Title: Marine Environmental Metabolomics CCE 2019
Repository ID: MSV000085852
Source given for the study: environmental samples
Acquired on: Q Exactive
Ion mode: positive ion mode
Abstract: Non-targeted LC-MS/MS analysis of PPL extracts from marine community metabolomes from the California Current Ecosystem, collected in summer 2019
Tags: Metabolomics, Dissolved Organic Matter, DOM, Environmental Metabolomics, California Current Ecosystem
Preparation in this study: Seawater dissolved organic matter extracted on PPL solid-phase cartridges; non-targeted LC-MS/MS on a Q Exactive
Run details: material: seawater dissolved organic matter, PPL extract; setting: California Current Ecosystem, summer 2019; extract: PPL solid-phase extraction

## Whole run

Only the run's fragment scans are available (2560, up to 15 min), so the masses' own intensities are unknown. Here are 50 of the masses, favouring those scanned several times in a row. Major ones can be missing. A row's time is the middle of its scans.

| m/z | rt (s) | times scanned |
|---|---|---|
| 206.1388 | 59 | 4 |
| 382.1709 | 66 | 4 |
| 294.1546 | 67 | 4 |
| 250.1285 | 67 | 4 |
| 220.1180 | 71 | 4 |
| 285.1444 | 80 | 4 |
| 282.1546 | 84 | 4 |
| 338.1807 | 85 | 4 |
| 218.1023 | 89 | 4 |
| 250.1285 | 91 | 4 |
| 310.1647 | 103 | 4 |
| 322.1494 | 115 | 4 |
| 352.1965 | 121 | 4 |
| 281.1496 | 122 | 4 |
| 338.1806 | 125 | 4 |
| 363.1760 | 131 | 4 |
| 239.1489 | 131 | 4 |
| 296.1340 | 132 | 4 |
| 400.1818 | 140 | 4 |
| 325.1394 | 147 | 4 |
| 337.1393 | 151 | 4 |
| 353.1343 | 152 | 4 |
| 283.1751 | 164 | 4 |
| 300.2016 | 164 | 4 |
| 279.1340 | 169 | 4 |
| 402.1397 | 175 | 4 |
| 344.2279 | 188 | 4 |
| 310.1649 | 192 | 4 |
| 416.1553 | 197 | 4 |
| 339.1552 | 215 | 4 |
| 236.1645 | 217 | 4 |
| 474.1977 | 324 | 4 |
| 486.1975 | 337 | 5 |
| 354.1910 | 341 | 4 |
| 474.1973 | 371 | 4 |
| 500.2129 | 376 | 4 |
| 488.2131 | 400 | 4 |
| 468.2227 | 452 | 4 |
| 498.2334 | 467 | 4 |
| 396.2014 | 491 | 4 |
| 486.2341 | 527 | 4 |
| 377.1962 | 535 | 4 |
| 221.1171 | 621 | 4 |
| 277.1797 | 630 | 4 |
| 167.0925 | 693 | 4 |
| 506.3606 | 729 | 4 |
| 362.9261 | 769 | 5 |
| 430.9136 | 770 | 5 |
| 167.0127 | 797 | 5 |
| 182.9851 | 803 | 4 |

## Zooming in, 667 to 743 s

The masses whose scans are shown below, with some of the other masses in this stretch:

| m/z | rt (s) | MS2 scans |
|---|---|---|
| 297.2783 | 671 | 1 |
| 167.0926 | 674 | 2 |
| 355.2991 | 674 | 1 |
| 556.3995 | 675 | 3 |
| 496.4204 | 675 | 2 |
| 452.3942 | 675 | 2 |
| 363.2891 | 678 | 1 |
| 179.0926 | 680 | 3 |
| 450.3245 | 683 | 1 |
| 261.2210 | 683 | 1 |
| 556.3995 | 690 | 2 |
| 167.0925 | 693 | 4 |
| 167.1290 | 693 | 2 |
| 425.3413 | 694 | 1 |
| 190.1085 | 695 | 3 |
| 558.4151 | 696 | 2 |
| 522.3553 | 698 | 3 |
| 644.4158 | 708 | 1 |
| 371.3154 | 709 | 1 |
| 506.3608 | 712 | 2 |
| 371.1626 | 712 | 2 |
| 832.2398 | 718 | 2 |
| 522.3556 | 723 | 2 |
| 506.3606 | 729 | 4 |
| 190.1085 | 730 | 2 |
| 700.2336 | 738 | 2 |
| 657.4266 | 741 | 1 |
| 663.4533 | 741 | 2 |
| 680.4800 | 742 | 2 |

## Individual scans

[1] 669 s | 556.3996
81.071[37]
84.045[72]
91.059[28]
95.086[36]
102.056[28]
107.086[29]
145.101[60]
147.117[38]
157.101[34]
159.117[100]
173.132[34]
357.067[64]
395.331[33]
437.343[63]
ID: Likely formula C34H53NO5 ([M+H]+, ion C34H54NO5+).
Fragment ions:
- 81.071 = C6H9+
- 84.045 = C4H6NO+
- 95.086 = C7H11+
- 102.056 = C4H8NO2+
- 107.086 = C8H11+
- 145.101 = C11H13+
- 147.117 = C11H15+
- 157.101 = C12H13+
- 159.117 = C12H15+
- 173.132 = C13H17+
- 395.331 = C28H43O+ loss of C6H11NO4
- 437.343 = C30H45O2+ loss of C4H9NO3

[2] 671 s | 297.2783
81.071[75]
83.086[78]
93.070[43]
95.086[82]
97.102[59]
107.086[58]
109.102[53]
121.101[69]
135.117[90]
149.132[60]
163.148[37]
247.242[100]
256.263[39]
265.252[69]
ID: Likely formula C19H36O2 ([M+H]+, ion C19H37O2+).
Fragment ions:
- 81.071 = C6H9+
- 83.086 = C6H11+
- 93.070 = C7H9+
- 95.086 = C7H11+
- 97.102 = C7H13+
- 107.086 = C8H11+
- 109.102 = C8H13+ loss of C11H24O2
- 121.101 = C9H13+
- 135.117 = C10H15+
- 149.132 = C11H17+
- 163.148 = C12H19+
- 247.242 = C18H31+
- 265.252 = C18H33O+ loss of CH4O

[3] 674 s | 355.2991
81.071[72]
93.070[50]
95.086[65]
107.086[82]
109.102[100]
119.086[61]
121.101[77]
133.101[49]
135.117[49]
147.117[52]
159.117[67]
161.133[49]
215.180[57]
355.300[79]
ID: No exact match. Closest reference: Agatholal, C=C1CCC2C(C)(C=O)CCCC2(C)C1CCC(C)=CCO ([M+H-H2O]+ 287.2369), shifted by +68.0626 (+C5H8). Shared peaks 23, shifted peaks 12. Ion formula C25H39O+. The scaffold is a hypothesis.
Fragment ions:
- 81.071 = C6H9+
- 93.070 = C7H9+
- 95.086 = C7H11+
- 107.086 = C8H11+
- 109.102 = C8H13+
- 119.086 = C9H11+
- 121.101 = C9H13+
- 133.101 = C10H13+
- 135.117 = C10H15+
- 147.117 = C11H15+
- 159.117 = C12H15+ loss of C13H24O
- 161.133 = C12H17+ loss of C13H22O
- 215.180 = C16H23+ loss of C9H16O
- 355.300 = C25H39O+ (precursor)

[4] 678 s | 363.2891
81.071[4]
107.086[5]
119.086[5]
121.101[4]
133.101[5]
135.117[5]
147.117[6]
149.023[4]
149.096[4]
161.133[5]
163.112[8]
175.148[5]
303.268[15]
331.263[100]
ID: Ion formula C23H39O3+; adduct and structure open.
Fragment ions:
- 81.071 = C6H9+
- 107.086 = C8H11+
- 119.086 = C9H11+
- 133.101 = C10H13+
- 135.117 = C10H15+
- 147.117 = C11H15+
- 149.096 = C10H13O+
- 161.133 = C12H17+
- 163.112 = C11H15O+
- 175.148 = C13H19+ loss of C10H20O3
- 303.268 = C21H35O+ loss of C2H4O2
- 331.263 = C22H35O2+ loss of CH4O

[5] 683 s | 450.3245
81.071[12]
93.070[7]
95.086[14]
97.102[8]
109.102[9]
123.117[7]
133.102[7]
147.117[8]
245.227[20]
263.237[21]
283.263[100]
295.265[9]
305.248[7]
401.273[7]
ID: Best ion formula, uncertain: C23H48NO5S+.
Fragment ions:
- 81.071 = C6H9+
- 93.070 = C7H9+
- 95.086 = C7H11+
- 97.102 = C7H13+
- 109.102 = C8H13+
- 123.117 = C9H15+
- 133.102 = C10H13+
- 147.117 = C11H15+
- 245.227 = C18H29+
- 283.263 = C18H35O2+ loss of C5H13NO3S
- 295.265 = C19H35O2+
- 305.248 = C20H33O2+
- 401.273 = C22H41O4S+

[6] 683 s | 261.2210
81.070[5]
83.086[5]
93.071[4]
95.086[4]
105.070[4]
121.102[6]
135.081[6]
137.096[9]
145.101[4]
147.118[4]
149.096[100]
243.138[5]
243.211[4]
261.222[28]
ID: Ion formula C18H29O+; adduct and structure open.
Fragment ions:
- 81.070 = C6H9+ loss of C12H20O
- 83.086 = C6H11+ loss of C12H18O
- 95.086 = C7H11+ loss of C11H18O
- 105.070 = C8H9+ loss of C10H20O
- 121.102 = C9H13+ loss of C9H16O
- 135.081 = C9H11O+ loss of C9H18
- 137.096 = C9H13O+ loss of C9H16
- 145.101 = C11H13+ loss of C7H16O
- 149.096 = C10H13O+ loss of C8H16
- 261.222 = C18H29O+ (precursor)

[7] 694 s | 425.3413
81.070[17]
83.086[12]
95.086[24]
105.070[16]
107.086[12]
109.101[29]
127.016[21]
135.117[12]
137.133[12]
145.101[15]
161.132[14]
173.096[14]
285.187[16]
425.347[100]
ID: By mass alone: 161.132 C12H17+, 137.133 C10H17+, 135.117 C10H15+, 109.101 C8H13+, 107.086 C8H11+, 105.070 C8H9+, 95.086 C7H11+, 83.086 C6H11+, 81.070 C6H9+.

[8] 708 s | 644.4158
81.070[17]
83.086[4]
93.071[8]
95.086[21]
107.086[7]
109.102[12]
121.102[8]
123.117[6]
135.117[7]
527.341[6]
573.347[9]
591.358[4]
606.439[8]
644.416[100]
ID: Best ion formula, uncertain: C37H58NO8+.
Fragment ions:
- 81.070 = C6H9+
- 83.086 = C6H11+
- 93.071 = C7H9+
- 95.086 = C7H11+
- 107.086 = C8H11+
- 109.102 = C8H13+
- 121.102 = C9H13+
- 123.117 = C9H15+
- 135.117 = C10H15+
- 527.341 = C35H45NO3+•
- 644.416 = C37H58NO8+ (precursor)

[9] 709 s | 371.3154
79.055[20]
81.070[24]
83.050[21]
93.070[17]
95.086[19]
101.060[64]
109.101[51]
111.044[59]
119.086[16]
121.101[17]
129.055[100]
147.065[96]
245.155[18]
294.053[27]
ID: Likely formula C22H42O4 ([M+H]+, ion C22H43O4+).
Fragment ions:
- 79.055 = C6H7+
- 81.070 = C6H9+
- 83.050 = C5H7O+
- 93.070 = C7H9+
- 95.086 = C7H11+
- 101.060 = C5H9O2+
- 109.101 = C8H13+
- 111.044 = C6H7O2+
- 119.086 = C9H11+
- 121.101 = C9H13+
- 129.055 = C6H9O3+
- 147.065 = C6H11O4+
Chance of each structure for C22H42O4 [M+H]+:
- Dioctyl adipate, CCCCCCCCOC(=O)CCCCC(=O)OCCCCCCCC (0.28)
- Di(2-ethylhexyl) adipate, CCCCC(CC)COC(=O)CCCCC(=O)OCC(CC)CCCC (0.16)
- 6-hexadecoxy-6-oxohexanoic acid, CCCCCCCCCCCCCCCCOC(=O)CCCCC(=O)O (0.03)
- bis(3-ethylhexan-3-yl) hexanedioate, CCCC(CC)(CC)OC(=O)CCCCC(=O)OC(CC)(CC)CCC (0.03)
- other (0.50)

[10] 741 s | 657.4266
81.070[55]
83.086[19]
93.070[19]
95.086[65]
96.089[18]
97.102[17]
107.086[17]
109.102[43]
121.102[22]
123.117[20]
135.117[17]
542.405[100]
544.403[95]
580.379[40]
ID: By mass alone: 135.117 C10H15+, 123.117 C9H15+, 121.102 C9H13+, 109.102 C8H13+, 107.086 C8H11+, 97.102 C7H13+, 95.086 C7H11+, 93.070 C7H9+, 83.086 C6H11+, 81.070 C6H9+.

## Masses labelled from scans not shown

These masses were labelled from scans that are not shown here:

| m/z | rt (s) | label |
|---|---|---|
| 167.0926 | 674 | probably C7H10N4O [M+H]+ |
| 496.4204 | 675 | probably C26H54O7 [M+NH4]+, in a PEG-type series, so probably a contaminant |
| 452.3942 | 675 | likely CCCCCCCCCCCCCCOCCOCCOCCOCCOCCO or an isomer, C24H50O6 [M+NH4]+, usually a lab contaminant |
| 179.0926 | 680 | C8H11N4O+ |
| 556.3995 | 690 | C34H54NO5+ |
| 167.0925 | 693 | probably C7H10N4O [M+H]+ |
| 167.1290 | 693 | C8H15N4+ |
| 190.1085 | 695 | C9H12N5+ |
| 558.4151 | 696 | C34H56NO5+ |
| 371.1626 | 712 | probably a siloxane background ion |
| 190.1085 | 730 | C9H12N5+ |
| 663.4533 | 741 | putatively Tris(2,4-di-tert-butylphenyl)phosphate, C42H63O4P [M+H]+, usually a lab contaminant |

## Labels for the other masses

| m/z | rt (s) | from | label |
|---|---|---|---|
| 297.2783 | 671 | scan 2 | probably C19H36O2 [M+H]+ |
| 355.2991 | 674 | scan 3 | C25H39O+ |
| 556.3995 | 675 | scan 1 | probably C34H53NO5 [M+H]+ |
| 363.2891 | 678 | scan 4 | C23H39O3+ |
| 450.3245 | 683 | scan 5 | tentatively C23H48NO5S+ |
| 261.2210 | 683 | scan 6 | C18H29O+ |
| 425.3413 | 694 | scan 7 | no label |
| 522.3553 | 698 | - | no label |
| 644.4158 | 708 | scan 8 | tentatively C37H58NO8+ |
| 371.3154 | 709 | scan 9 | probably C22H42O4 [M+H]+ |
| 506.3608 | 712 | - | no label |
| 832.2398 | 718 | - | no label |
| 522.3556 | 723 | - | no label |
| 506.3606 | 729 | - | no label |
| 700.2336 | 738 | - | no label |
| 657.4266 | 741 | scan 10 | no label |
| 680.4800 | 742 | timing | probably [M+NH4]+ of the molecule that gives 663.4533 (putatively Tris(2,4-di-tert-butylphenyl)phosphate), usually a lab contaminant |

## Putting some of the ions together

- At 741 s, 2 masses probably come from one molecule, putatively Tris(2,4-di-tert-butylphenyl)phosphate (C42H63O4P), usually a lab contaminant: 663.4533 [M+H]+ and 680.4800 [M+NH4]+.